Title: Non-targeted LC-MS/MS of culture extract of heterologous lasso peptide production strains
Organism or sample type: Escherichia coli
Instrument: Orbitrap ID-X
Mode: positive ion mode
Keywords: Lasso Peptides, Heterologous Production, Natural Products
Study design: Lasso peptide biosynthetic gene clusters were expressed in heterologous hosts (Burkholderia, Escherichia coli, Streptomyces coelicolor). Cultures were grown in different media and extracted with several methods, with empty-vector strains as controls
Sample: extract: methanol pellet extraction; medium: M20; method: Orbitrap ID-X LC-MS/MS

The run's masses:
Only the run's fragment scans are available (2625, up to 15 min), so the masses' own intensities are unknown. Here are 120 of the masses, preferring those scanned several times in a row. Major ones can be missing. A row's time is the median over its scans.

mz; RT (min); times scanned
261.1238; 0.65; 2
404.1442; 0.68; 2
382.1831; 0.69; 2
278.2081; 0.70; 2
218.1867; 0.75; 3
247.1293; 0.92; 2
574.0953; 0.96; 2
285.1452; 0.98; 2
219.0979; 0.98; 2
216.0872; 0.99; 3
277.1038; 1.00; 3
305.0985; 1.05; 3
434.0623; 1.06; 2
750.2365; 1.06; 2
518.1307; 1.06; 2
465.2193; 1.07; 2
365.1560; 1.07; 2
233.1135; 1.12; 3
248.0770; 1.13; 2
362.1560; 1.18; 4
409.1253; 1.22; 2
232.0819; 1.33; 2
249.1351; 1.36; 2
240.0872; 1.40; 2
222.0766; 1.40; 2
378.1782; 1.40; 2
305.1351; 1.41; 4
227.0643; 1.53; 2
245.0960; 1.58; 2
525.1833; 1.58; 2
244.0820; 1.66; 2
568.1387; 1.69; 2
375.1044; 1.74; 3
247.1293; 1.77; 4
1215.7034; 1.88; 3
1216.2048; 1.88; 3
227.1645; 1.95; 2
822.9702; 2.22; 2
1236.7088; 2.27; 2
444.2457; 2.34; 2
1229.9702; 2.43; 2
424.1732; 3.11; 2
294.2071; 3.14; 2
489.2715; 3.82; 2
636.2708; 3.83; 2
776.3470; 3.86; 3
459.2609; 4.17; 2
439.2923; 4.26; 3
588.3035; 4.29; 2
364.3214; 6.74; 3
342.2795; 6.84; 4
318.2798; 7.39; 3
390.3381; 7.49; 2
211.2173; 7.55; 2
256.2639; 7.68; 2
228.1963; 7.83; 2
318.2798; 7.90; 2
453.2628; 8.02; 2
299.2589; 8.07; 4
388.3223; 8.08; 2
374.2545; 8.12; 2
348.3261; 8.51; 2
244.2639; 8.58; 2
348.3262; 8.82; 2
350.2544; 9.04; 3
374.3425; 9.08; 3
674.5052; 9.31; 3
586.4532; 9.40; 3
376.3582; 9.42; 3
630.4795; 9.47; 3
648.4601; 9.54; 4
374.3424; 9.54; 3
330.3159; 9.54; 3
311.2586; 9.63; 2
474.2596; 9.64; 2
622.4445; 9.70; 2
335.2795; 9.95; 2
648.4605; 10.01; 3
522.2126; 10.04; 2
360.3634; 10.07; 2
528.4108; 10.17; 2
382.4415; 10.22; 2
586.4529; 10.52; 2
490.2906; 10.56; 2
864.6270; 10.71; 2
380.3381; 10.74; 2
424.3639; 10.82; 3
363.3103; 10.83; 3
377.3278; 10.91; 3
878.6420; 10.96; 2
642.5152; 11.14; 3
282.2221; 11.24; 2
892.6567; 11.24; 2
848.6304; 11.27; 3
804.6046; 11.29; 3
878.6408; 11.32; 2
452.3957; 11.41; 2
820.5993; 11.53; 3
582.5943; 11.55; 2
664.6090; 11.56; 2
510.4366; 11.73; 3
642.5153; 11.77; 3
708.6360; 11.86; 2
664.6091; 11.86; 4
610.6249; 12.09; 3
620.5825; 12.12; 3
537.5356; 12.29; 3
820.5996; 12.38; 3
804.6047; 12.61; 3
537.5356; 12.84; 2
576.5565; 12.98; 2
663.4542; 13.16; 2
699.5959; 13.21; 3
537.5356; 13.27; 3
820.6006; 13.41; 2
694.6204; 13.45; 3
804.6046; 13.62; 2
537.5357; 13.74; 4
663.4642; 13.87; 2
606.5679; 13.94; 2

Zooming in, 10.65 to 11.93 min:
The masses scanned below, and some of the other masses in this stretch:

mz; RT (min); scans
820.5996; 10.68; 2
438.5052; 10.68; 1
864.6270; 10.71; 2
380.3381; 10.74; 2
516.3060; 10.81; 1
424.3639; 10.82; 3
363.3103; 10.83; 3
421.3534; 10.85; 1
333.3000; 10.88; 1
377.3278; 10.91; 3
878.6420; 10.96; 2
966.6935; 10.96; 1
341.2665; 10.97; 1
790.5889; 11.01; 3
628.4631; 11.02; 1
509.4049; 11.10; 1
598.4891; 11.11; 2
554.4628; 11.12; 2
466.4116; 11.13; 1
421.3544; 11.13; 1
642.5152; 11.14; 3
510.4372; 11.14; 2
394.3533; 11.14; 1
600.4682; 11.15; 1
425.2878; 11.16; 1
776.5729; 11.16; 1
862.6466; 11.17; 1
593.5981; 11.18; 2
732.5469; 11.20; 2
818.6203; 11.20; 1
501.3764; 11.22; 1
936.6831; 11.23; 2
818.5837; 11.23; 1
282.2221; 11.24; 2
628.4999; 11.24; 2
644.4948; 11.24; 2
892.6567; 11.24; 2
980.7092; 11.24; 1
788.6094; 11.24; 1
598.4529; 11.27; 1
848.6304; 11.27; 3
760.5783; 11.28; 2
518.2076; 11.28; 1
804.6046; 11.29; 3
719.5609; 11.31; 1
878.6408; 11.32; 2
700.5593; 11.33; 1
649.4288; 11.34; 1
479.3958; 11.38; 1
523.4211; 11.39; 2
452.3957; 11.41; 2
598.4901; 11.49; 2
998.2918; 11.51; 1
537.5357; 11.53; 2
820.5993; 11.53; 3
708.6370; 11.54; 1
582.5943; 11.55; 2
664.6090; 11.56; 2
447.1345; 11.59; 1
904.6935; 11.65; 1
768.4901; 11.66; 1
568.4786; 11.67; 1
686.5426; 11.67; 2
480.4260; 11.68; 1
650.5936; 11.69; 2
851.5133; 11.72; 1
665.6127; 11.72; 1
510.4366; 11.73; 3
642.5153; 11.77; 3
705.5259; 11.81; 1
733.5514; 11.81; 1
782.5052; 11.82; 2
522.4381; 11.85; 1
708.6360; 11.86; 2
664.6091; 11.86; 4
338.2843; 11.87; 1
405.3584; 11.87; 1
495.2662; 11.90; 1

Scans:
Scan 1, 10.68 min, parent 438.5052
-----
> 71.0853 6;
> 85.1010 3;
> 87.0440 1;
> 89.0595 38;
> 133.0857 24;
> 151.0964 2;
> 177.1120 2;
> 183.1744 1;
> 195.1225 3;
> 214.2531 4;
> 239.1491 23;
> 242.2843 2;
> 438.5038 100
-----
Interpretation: Low-mass fragments fit 151.0964 C6H15O4+, 133.0857 C6H13O3+, 89.0595 C4H9O2+, 85.1010 C6H13+, 71.0853 C5H11+. Commonly read as 133.0857 (polyethylene glycol unit), 89.0595 (polyethylene glycol unit), though other structures fit. No formula scored well. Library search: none.

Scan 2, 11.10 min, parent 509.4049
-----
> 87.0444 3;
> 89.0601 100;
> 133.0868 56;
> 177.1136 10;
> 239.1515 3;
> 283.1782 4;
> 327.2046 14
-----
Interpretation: Best ion formula, uncertain: C27H57O8+. Another ion of the same compound would help confirm this.

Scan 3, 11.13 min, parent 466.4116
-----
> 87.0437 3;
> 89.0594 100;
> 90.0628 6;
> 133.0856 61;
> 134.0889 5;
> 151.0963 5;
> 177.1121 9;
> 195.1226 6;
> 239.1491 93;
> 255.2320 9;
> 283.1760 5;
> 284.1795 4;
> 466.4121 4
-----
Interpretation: Likely formula C25H52O6 ([M+NH4]+, ion C25H56NO6+).
Assigned peaks: 151.0963 C6H15O4+ | 195.1226 C8H19O5+ | 239.1491 C10H23O6+ | 255.2320 C16H31O2+ | 466.4121 C25H56NO6+ (precursor)
Ranked candidates for C25H52O6 [M+NH4]+: CCCCCCCCCCCCCCCOCCOCCOCCOCCOCCO (0.29) | CCCCCCCCCCCCCC(C)OCCOCCOCCOCCOCCO (in silico) (0.06) | something else (0.65)

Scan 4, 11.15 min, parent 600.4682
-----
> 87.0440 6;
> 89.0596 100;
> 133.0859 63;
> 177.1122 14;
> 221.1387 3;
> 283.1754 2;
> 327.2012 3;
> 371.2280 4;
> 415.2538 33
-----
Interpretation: [M+NH4]+ of C30H62O10; probably Polidocanol, CCCCCCCCCCCCOCCOCCOCCOCCOCCOCCOCCOCCOCCO or a near isomer. Likely class: Organooxygen compounds.
Assigned peaks: 87.0440 C4H7O2+ | 89.0596 C4H9O2+ | 133.0859 C6H13O3+ | 177.1122 C8H17O4+ | 415.2538 C18H39O10+

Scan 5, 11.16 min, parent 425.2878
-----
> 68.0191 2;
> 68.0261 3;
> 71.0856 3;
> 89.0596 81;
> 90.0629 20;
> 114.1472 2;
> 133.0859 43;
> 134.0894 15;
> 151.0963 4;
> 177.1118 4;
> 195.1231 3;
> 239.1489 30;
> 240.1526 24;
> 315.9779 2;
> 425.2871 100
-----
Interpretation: Low-mass fragments fit 133.0859 C6H13O3+, 89.0596 C4H9O2+. Commonly read as 133.0859 (polyethylene glycol unit), 89.0596 (polyethylene glycol unit), though other structures fit. Candidate ion formulas, none certain: C22H42NaO6+, score 0.14. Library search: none.

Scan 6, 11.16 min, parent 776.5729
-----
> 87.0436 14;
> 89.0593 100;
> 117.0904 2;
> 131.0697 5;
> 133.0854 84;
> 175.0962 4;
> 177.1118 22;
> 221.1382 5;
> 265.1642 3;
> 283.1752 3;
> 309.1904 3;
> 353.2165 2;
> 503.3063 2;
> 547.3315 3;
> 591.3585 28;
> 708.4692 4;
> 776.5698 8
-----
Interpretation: Best ion formula, uncertain: C38H82NO14+. Likely class: Organooxygen compounds.
Assigned peaks: 87.0436 C4H7O2+ | 89.0593 C4H9O2+ | 131.0697 C6H11O3+ | 133.0854 C6H13O3+ | 175.0962 C8H15O4+ | 177.1118 C8H17O4+ | 221.1382 C10H21O5+ | 591.3585 C26H55O14+ | 776.5698 C38H82NO14+ (precursor)
Ranked candidates for C38H78O14 [M+NH4]+: CCCCCCCCCCCCOCCOCCOCCOCCOCCOCCOCCOCCOCCOCCOCCOCCOCCO (0.42) | something else (0.58)

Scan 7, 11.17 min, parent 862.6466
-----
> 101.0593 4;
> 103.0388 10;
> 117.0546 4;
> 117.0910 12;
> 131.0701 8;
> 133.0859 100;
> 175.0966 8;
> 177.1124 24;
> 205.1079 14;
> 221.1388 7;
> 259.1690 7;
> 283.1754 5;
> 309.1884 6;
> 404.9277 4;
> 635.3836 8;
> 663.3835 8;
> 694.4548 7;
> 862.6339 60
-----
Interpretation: Tentatively CCCCCCCCCCCCCCCOCCOCCOCCOCCOCCOCCOCCOCCOCCOCCOCCOCCOCCOCCO or a related isomer (C43H88O15, [M+NH4]+). Likely class: Organooxygen compounds.
Assigned peaks: 101.0593 C5H9O2+ | 103.0388 C4H7O3+ | 117.0546 C5H9O3+ | 117.0910 C6H13O2+ | 131.0701 C6H11O3+ | 133.0859 C6H13O3+ | 175.0966 C8H15O4+ | 177.1124 C8H17O4+ | 221.1388 C10H21O5+ | 259.1690 C17H23O2+ | 283.1754 C12H27O7+ | 635.3836 C28H59O15+

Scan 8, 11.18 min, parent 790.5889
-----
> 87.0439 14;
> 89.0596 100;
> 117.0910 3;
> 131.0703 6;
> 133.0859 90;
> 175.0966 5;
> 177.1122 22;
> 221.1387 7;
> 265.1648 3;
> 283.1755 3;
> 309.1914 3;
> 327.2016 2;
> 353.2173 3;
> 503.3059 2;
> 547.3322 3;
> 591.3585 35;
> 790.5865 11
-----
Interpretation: Likely formula C39H80O14 ([M+NH4]+, ion C39H84NO14+). Likely class: Organooxygen compounds.
Assigned peaks: 87.0439 C4H7O2+ | 89.0596 C4H9O2+ | 131.0703 C6H11O3+ | 133.0859 C6H13O3+ | 175.0966 C8H15O4+ | 177.1122 C8H17O4+ | 221.1387 C10H21O5+ | 591.3585 C26H55O14+ | 790.5865 C39H84NO14+ (precursor)

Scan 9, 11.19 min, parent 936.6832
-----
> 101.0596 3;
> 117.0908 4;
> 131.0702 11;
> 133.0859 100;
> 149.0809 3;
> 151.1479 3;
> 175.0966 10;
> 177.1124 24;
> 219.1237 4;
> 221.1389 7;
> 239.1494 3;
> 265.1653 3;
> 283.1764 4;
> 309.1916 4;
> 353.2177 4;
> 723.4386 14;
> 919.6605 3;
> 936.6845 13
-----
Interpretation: Best ion formula, uncertain: C46H98NO17+.
Assigned peaks: 131.0702 C6H11O3+ | 133.0859 C6H13O3+ | 175.0966 C8H15O4+ | 177.1124 C8H17O4+ | 221.1389 C10H21O5+ | 309.1916 C14H29O7+ | 723.4386 C32H67O17+ | 936.6845 C46H98NO17+ (precursor)
Ranked candidates for C46H94O17 [M+NH4]+: CCCCCCCCCCCCCCOCCOCCOCCOCCOCCOCCOCCOCCOCCOCCOCCOCCOCCOCCOCCOCCO (0.45) | something else (0.55)

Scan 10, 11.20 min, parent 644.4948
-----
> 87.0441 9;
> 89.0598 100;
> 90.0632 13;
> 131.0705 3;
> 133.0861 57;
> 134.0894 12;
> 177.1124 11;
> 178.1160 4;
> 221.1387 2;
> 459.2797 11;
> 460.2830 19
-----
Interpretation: Likely formula C32H66O11 ([M+NH4]+, ion C32H70NO11+). Likely class: Organooxygen compounds.
Assigned peaks: 87.0441 C4H7O2+ | 89.0598 C4H9O2+ | 133.0861 C6H13O3+ | 177.1124 C8H17O4+ | 459.2797 C20H43O11+
Ranked candidates for C32H66O11 [M+NH4]+: CCCCCCCCCCCCOCCOCCOCCOCCOCCOCCOCCOCCOCCOCCO (0.37) | CC(C)CC(C)CC(CC(C)C)OCCOCCOCCOCCOCCOCCOCCOCCOCCOCCO (0.06) | CCCCCCCCCCC(C)OCCOCCOCCOCCOCCOCCOCCOCCOCCOCCO (in silico) (0.04) | something else (0.53)

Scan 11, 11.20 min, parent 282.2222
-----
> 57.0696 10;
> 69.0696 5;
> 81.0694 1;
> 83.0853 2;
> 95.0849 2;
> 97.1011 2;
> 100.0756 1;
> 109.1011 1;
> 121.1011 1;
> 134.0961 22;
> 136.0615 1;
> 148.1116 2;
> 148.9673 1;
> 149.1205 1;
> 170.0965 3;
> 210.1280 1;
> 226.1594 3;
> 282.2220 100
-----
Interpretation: Formula C20H27N, ion [M+H]+. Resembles DBDPA (CC(C)(C)c1ccc(Nc2ccc(C(C)(C)C)cc2)cc1) but not peak for peak; possibly an isomer.
Assigned peaks: 57.0696 C4H9+ | 134.0961 C9H12N+ | 148.1116 C10H14N+ | 170.0965 C12H12N+ | 226.1594 C16H20N+ | 282.2220 C20H28N+ (precursor)

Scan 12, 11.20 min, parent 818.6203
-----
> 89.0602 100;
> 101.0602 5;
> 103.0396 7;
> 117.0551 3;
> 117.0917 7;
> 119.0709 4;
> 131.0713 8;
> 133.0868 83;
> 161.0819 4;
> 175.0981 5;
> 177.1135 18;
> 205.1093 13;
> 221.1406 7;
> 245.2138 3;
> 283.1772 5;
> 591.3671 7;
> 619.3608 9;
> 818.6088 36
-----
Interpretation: Tentatively CCCCCCCCCCCCCCCOCCOCCOCCOCCOCCOCCOCCOCCOCCOCCOCCOCCOCCO or a related isomer (C41H84O14, [M+NH4]+).
Assigned peaks: 89.0602 C4H9O2+ | 101.0602 C5H9O2+ | 103.0396 C4H7O3+ | 117.0917 C6H13O2+ | 205.1093 C12H15NO2+•

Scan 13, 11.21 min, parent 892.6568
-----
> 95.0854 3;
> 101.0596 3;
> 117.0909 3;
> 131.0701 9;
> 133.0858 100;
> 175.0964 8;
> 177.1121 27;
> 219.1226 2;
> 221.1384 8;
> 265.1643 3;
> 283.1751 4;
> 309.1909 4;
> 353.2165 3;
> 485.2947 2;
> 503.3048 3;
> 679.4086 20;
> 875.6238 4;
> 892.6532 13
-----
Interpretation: Best ion formula, uncertain: C44H94NO16+.
Assigned peaks: 131.0701 C6H11O3+ | 133.0858 C6H13O3+ | 175.0964 C8H15O4+ | 177.1121 C8H17O4+ | 221.1384 C10H21O5+ | 283.1751 C12H27O7+ | 309.1909 C14H29O7+ | 679.4086 C30H63O16+ | 892.6532 C44H94NO16+ (precursor)
Ranked candidates for C44H90O16 [M+NH4]+: CCCCCCCCCCCCCCOCCOCCOCCOCCOCCOCCOCCOCCOCCOCCOCCOCCOCCOCCOCCO (0.26) | something else (0.74)

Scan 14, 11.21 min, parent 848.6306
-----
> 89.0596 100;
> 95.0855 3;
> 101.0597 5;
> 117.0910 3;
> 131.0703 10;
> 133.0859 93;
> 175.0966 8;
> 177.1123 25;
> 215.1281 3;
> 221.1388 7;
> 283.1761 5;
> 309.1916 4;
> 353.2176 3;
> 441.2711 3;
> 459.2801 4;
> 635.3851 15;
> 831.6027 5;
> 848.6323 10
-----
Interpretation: Best ion formula, uncertain: C42H90NO15+.
Assigned peaks: 89.0596 C4H9O2+ | 101.0597 C5H9O2+ | 131.0703 C6H11O3+ | 133.0859 C6H13O3+ | 175.0966 C8H15O4+ | 177.1123 C8H17O4+ | 221.1388 C10H21O5+ | 309.1916 C14H29O7+ | 459.2801 C20H43O11+ | 635.3851 C28H59O15+ | 831.6027 C42H87O15+ | 848.6323 C42H90NO15+ (precursor)
Ranked candidates for C42H86O15 [M+NH4]+: CCCCCCCCCCCCCCOCCOCCOCCOCCOCCOCCOCCOCCOCCOCCOCCOCCOCCOCCO (0.46) | something else (0.54)

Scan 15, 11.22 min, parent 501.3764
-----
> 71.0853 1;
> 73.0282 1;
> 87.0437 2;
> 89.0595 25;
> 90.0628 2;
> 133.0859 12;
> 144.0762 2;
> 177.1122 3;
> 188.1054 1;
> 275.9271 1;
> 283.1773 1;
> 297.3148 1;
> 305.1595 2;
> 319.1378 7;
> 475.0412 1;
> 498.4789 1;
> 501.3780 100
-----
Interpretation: Likely formula C26H54O7 ([M+Na]+, ion C26H54NaO7+). Another ion of the same compound would help confirm this.
Assigned peaks: 71.0853 C5H11+ | 73.0282 C3H5O2+ | 87.0437 C4H7O2+ | 297.3148 C20H41O+ | 501.3780 C26H54NaO7+ (precursor)

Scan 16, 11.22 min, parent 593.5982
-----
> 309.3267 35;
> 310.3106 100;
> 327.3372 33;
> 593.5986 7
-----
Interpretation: [M+H]+ of C38H76N2O2; probably CCCCCCCCCCCCCCCCCC(=O)NCCNC(=O)CCCCCCCCCCCCCCCCC or a near isomer. Likely class: Fatty Acyls.
Assigned peaks: 309.3267 C20H41N2+ | 310.3106 C20H40NO+ | 327.3372 C20H43N2O+ | 593.5986 C38H77N2O2+ (precursor)

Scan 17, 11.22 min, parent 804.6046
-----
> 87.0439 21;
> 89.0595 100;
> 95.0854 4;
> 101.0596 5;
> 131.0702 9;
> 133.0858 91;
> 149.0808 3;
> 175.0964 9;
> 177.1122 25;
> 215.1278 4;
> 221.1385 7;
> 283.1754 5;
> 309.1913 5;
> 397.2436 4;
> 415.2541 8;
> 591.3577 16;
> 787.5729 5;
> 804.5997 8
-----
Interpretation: Best ion formula, uncertain: C40H86NO14+. Likely class: Organooxygen compounds.
Assigned peaks: 87.0439 C4H7O2+ | 89.0595 C4H9O2+ | 101.0596 C5H9O2+ | 131.0702 C6H11O3+ | 133.0858 C6H13O3+ | 175.0964 C8H15O4+ | 177.1122 C8H17O4+ | 221.1385 C10H21O5+ | 283.1754 C12H27O7+ | 309.1913 C14H29O7+ | 397.2436 C18H37O9+ | 415.2541 C18H39O10+ | 591.3577 C26H55O14+ | 804.5997 C40H86NO14+ (precursor)
Ranked candidates for C40H82O14 [M+NH4]+: CCCCCCCCCCCCCCOCCOCCOCCOCCOCCOCCOCCOCCOCCOCCOCCOCCOCCO (0.42) | something else (0.58)

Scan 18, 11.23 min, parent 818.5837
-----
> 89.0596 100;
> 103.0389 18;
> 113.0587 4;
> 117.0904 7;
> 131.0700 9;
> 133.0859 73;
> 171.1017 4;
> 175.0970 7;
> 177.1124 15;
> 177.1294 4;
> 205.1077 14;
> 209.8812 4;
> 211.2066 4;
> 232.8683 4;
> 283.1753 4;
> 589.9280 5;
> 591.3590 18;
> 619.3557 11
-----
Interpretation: Tentatively CCCCCCCCCCCCCC(=O)OCCOCCOCCOCCOCCOCCOCCOCCOCCOCCOCCOCCOCCO or a related isomer (C40H80O15, [M+NH4]+). A better scan would help confirm this.
Assigned peaks: 89.0596 C4H9O2+ | 103.0389 C4H7O3+ | 113.0587 C6H9O2+ | 117.0904 C6H13O2+ | 131.0700 C6H11O3+ | 133.0859 C6H13O3+ | 171.1017 C9H15O3+ | 175.0970 C8H15O4+ | 177.1124 C8H17O4+ | 205.1077 C9H17O5+ | 283.1753 C12H27O7+ | 591.3590 C26H55O14+

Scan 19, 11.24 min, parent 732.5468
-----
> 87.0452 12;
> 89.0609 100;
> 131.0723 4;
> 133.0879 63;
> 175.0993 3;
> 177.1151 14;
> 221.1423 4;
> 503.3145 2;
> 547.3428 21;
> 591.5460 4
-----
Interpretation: Best ion formula, uncertain: C36H78NO13+. A better scan would help confirm this.

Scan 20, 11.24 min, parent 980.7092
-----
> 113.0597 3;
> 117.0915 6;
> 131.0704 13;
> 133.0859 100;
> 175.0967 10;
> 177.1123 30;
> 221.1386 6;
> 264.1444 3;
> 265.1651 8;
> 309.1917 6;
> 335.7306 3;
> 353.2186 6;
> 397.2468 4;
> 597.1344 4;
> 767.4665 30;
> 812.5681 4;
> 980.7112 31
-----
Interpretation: Likely formula C48H98O18 ([M+NH4]+, ion C48H102NO18+).
Assigned peaks: 117.0915 C6H13O2+ | 131.0704 C6H11O3+ | 133.0859 C6H13O3+ | 175.0967 C8H15O4+ | 177.1123 C8H17O4+ | 221.1386 C10H21O5+ | 265.1651 C12H25O6+ | 309.1917 C14H29O7+ | 980.7112 C48H102NO18+ (precursor)
Ranked candidates for C48H98O18 [M+NH4]+: CCCCCCCCCCCCCCOCCOCCOCCOCCOCCOCCOCCOCCOCCOCCOCCOCCOCCOCCOCCOCCOCCO (0.48) | something else (0.52)

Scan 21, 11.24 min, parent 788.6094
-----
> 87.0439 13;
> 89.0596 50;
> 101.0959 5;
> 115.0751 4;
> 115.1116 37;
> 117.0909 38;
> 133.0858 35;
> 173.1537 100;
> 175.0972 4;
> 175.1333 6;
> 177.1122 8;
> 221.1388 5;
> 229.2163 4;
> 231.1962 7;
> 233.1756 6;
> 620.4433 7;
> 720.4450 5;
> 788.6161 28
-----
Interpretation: Likely formula C40H82O13 ([M+NH4]+, ion C40H86NO13+). A better scan would help confirm this.
Assigned peaks: 87.0439 C4H7O2+ | 89.0596 C4H9O2+ | 101.0959 C6H13O+ | 115.0751 C6H11O2+ | 115.1116 C7H15O+ | 117.0909 C6H13O2+ | 133.0858 C6H13O3+ | 173.1537 C10H21O2+ | 175.1333 C9H19O3+ | 177.1122 C8H17O4+ | 221.1388 C10H21O5+ | 229.2163 C14H29O2+ | 231.1962 C13H27O3+ | 788.6161 C40H86NO13+ (precursor)
Ranked candidates for C40H82O13 [M+NH4]+: CCCCCCCCCCCCCCCCOCCOCCOCCOCCOCCOCCOCCOCCOCCOCCOCCOCCO (0.32) | CCCCCCCCC(CCCCCC)COCCOCCOCCOCCOCCOCCOCCOCCOCCOCCOCCOCCO (0.04) | something else (0.64)

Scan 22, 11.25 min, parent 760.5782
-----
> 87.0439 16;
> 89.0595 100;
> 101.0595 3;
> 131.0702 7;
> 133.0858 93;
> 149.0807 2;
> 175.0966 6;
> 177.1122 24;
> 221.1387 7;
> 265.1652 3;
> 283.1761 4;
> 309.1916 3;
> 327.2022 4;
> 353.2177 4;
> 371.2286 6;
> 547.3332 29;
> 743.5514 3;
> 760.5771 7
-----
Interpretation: Likely formula C38H78O13 ([M+NH4]+, ion C38H82NO13+). Likely class: Organooxygen compounds.
Assigned peaks: 87.0439 C4H7O2+ | 89.0595 C4H9O2+ | 131.0702 C6H11O3+ | 133.0858 C6H13O3+ | 175.0966 C8H15O4+ | 177.1122 C8H17O4+ | 221.1387 C10H21O5+ | 371.2286 C16H35O9+ | 547.3332 C24H51O13+ | 760.5771 C38H82NO13+ (precursor)
Ranked candidates for C38H78O13 [M+NH4]+: CCCCCCCCCCCCCCOCCOCCOCCOCCOCCOCCOCCOCCOCCOCCOCCOCCO (0.36) | CCCCCCCCCCCCC(C)OCCOCCOCCOCCOCCOCCOCCOCCOCCOCCOCCOCCO (in silico) (0.03) | something else (0.61)

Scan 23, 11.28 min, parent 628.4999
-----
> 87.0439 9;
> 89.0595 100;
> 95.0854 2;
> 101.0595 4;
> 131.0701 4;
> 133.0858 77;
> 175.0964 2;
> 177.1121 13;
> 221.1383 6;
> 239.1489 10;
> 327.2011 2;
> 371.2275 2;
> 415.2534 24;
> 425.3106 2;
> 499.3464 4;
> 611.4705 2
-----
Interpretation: Likely formula C32H66O10 ([M+NH4]+, ion C32H70NO10+). Likely class: Organooxygen compounds.
Assigned peaks: 87.0439 C4H7O2+ | 89.0595 C4H9O2+ | 133.0858 C6H13O3+ | 177.1121 C8H17O4+ | 221.1383 C10H21O5+ | 239.1489 C10H23O6+ | 415.2534 C18H39O10+
Ranked candidates for C32H66O10 [M+NH4]+: CCCCCCCCCCCCCCOCCOCCOCCOCCOCCOCCOCCOCCOCCO (0.50) | something else (0.50)

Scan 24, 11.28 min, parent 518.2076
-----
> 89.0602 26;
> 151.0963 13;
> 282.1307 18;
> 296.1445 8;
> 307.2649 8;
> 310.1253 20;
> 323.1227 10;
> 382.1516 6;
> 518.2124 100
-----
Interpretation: Low-mass fragments fit 151.0963 C6H15O4+, 89.0602 C4H9O2+. Commonly read as 89.0602 (polyethylene glycol unit), though other structures fit. No formula scored well. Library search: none.

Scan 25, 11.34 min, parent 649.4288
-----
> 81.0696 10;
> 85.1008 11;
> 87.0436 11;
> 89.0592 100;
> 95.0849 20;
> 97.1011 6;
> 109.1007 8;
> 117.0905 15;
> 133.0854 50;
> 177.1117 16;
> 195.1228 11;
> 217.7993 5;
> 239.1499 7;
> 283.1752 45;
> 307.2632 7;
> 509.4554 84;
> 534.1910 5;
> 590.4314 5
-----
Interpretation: Likely formula C32H66O10 ([M+K]+, ion C32H66KO10+). Likely class: Organooxygen compounds. Another ion of the same compound would help confirm this.
Assigned peaks: 81.0696 C6H9+ | 85.1008 C6H13+ | 87.0436 C4H7O2+ | 89.0592 C4H9O2+ | 95.0849 C7H11+ | 97.1011 C7H13+ | 109.1007 C8H13+ | 117.0905 C6H13O2+ | 133.0854 C6H13O3+ | 177.1117 C8H17O4+ | 195.1228 C8H19O5+ | 283.1752 C12H27O7+ | 307.2632 C20H35O2+

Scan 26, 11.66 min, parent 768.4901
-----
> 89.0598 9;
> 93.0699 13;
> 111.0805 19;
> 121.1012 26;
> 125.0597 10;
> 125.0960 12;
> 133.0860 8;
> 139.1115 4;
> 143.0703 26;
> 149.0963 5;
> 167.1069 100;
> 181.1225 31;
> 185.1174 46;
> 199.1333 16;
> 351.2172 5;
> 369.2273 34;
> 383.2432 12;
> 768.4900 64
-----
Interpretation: Level 2: Monactin | C41H66O12 | [M+NH4]+ | CCC1CC2CCC(O2)C(C)C(=O)OC(C)CC2CCC(O2)C(C)C(=O)OC(C)CC2CCC(O2)C(C)C(=O)OC(C)CC2CCC(O2)C(C)C(=O)O1.
Assigned peaks: 93.0699 C7H9+ | 111.0805 C7H11O+ | 121.1012 C9H13+ | 125.0597 C7H9O2+ | 125.0960 C8H13O+ | 139.1115 C9H15O+ | 143.0703 C7H11O3+ | 149.0963 C10H13O+ | 167.1069 C10H15O2+ | 181.1225 C11H17O2+ | 185.1174 C10H17O3+ | 199.1333 C11H19O3+ | 351.2172 C20H31O5+ | 369.2273 C20H33O6+ | 383.2432 C21H35O6+ | 768.4900 C41H70NO12+ (precursor)

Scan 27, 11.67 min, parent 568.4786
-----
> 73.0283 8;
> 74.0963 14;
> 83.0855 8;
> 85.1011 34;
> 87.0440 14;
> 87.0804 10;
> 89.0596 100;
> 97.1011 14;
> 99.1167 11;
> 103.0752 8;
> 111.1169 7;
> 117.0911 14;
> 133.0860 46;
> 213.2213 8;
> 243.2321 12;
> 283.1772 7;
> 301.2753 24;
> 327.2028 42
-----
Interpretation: Composition C30H66NO8+; not identified further. Likely class: Organooxygen compounds.
Assigned peaks: 73.0283 C3H5O2+ | 83.0855 C6H11+ | 85.1011 C6H13+ | 87.0440 C4H7O2+ | 87.0804 C5H11O+ | 97.1011 C7H13+ | 99.1167 C7H15+ | 103.0752 C5H11O2+ | 111.1169 C8H15+ | 117.0911 C6H13O2+ | 213.2213 C14H29O+ | 243.2321 C15H31O2+ | 301.2753 C21H35N+•

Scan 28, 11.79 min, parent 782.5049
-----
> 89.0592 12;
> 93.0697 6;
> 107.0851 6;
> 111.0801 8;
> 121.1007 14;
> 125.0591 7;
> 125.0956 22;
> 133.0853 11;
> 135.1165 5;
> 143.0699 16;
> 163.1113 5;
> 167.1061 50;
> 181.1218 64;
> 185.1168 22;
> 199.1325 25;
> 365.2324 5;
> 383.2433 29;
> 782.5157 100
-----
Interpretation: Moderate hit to Dinactin, C1(=O)OC(CC)CC2CCC(O2)C(C)C(=O)OC(C)CC2CCC(O2)C(C)C(=O)OC(CC)CC2CCC(O2)C(C)C(=O)OC(C)CC2CCC(O2)C1C; C42H68O12 as [M+NH4]+. The formula is firmer than the structure. Class: Macrolides and analogues.
Assigned peaks: 93.0697 C7H9+ | 111.0801 C7H11O+ | 121.1007 C9H13+ | 125.0956 C8H13O+ | 143.0699 C7H11O3+ | 163.1113 C11H15O+ | 167.1061 C10H15O2+ | 181.1218 C11H17O2+ | 185.1168 C10H17O3+ | 199.1325 C11H19O3+ | 365.2324 C21H33O5+ | 383.2433 C21H35O6+

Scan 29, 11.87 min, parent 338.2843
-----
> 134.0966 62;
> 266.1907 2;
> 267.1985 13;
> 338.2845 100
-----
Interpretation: Composition C24H36N+; not identified further.
Assigned peaks: 134.0966 C9H12N+ | 267.1985 C19H25N+• | 338.2845 C24H36N+ (precursor)

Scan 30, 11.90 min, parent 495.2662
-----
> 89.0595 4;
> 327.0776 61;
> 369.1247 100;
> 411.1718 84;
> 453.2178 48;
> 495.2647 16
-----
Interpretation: Likely formula C30H39O4P ([M+H]+, ion C30H40O4P+).
Assigned peaks: 327.0776 C18H16O4P+ | 369.1247 C21H22O4P+ | 411.1718 C24H28O4P+ | 453.2178 C27H34O4P+ | 495.2647 C30H40O4P+ (precursor)
Ranked candidates for C30H39O4P [M+H]+: bis[2,6-di(propan-2-yl)phenyl] phenyl phosphate, CC(C)c1cccc(C(C)C)c1OP(=O)(Oc1ccccc1)Oc1c(C(C)C)cccc1C(C)C (0.25) | bis[2,4-di(propan-2-yl)phenyl] phenyl phosphate, CC(C)c1ccc(OP(=O)(Oc2ccccc2)Oc2ccc(C(C)C)cc2C(C)C)c(C(C)C)c1 (0.13) | CC(C)c1ccc(OP(=O)(Oc2ccccc2)Oc2ccc(C(C)C)c(C(C)C)c2)cc1C(C)C (in silico) (0.03) | something else (0.59)

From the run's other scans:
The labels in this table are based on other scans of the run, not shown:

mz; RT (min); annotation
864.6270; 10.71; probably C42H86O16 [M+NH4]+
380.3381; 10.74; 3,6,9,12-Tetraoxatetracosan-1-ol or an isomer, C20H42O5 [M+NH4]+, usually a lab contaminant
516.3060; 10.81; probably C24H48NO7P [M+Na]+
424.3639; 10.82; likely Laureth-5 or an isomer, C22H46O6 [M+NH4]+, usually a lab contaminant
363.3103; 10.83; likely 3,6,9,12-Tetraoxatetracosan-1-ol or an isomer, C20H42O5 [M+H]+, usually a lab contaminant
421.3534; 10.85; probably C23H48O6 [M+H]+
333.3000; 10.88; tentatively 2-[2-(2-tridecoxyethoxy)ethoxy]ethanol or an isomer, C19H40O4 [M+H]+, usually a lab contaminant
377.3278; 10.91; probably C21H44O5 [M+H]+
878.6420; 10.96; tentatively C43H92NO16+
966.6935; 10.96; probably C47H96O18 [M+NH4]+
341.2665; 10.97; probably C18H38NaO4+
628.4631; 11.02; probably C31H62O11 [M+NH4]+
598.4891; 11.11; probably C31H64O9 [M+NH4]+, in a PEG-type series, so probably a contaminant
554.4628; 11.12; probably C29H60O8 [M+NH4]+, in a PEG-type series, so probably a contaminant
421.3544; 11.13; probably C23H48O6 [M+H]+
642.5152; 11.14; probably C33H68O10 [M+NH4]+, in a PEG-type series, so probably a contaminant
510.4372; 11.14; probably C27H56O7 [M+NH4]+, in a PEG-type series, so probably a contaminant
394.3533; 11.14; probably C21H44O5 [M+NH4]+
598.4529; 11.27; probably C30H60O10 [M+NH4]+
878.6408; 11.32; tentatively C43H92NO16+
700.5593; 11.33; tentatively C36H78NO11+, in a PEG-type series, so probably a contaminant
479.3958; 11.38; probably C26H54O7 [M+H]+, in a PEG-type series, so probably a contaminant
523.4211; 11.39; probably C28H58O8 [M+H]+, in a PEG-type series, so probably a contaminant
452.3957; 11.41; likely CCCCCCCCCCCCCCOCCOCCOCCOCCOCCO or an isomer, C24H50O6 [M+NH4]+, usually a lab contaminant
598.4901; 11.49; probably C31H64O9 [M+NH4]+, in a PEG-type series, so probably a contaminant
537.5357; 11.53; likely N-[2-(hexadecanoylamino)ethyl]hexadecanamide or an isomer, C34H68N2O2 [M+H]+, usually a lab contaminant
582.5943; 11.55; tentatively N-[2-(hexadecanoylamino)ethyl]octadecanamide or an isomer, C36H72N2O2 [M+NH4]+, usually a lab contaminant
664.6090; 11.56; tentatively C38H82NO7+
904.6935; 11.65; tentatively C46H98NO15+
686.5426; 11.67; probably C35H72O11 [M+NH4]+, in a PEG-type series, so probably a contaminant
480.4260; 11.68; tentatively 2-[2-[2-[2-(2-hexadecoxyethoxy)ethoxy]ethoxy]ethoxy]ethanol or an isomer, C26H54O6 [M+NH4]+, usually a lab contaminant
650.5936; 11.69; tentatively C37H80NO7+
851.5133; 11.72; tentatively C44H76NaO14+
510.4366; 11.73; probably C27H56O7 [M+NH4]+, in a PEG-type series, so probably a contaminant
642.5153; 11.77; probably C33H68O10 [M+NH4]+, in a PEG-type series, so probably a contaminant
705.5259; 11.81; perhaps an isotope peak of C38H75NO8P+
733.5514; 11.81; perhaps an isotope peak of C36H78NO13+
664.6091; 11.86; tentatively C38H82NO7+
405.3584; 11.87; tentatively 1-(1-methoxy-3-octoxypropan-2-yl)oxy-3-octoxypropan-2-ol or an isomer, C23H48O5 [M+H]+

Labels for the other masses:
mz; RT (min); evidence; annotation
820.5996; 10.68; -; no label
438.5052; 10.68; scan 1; no label
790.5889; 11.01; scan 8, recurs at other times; probably C39H80O14 [M+NH4]+ (perhaps background, or a peak's tail)
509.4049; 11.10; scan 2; tentatively C27H57O8+
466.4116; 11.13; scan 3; probably C25H52O6 [M+NH4]+, in a PEG-type series, so probably a contaminant
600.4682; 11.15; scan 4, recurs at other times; likely Polidocanol or an isomer, C30H62O10 [M+NH4]+, usually a lab contaminant (perhaps background, or a peak's tail)
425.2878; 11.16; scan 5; no label
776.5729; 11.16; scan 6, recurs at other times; tentatively C38H82NO14+ (perhaps background, or a peak's tail)
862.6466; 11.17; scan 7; tentatively CCCCCCCCCCCCCCCOCCOCCOCCOCCOCCOCCOCCOCCOCCOCCOCCOCCOCCOCCO or an isomer, C43H88O15 [M+NH4]+, usually a lab contaminant
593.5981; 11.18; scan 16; likely CCCCCCCCCCCCCCCCCC(=O)NCCNC(=O)CCCCCCCCCCCCCCCCC or an isomer, C38H76N2O2 [M+H]+, usually a lab contaminant
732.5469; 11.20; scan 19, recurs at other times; tentatively C36H78NO13+ (perhaps background, or a peak's tail)
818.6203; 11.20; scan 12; tentatively CCCCCCCCCCCCCCCOCCOCCOCCOCCOCCOCCOCCOCCOCCOCCOCCOCCOCCO or an isomer, C41H84O14 [M+NH4]+, usually a lab contaminant
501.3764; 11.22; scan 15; probably C26H54O7 [M+Na]+
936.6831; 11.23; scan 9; tentatively C46H98NO17+
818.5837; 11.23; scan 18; tentatively CCCCCCCCCCCCCC(=O)OCCOCCOCCOCCOCCOCCOCCOCCOCCOCCOCCOCCOCCO or an isomer, C40H80O15 [M+NH4]+, usually a lab contaminant
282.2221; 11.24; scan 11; tentatively DBDPA or an isomer, C20H27N [M+H]+, usually a lab contaminant
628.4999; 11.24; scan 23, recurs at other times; probably C32H66O10 [M+NH4]+ (perhaps background, or a peak's tail)
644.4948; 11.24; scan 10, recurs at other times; probably C32H66O11 [M+NH4]+ (perhaps background, or a peak's tail)
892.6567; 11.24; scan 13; tentatively C44H94NO16+
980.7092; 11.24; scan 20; probably C48H98O18 [M+NH4]+
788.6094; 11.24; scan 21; probably C40H82O13 [M+NH4]+
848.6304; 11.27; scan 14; tentatively C42H90NO15+
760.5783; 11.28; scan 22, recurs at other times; probably C38H78O13 [M+NH4]+ (perhaps background, or a peak's tail)
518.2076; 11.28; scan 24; no label
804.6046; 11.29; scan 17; tentatively C40H86NO14+
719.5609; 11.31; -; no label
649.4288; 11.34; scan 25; probably C32H66O10 [M+K]+
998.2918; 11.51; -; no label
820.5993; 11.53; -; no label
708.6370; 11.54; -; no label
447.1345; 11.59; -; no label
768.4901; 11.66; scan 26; putatively Monactin, C41H66O12 [M+NH4]+
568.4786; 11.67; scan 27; C30H66NO8+, in a PEG-type series, so probably a contaminant
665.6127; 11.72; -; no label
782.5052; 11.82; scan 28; tentatively Dinactin or an isomer, C42H68O12 [M+NH4]+
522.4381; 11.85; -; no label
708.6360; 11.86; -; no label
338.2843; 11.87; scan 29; C24H36N+
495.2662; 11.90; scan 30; probably C30H39O4P [M+H]+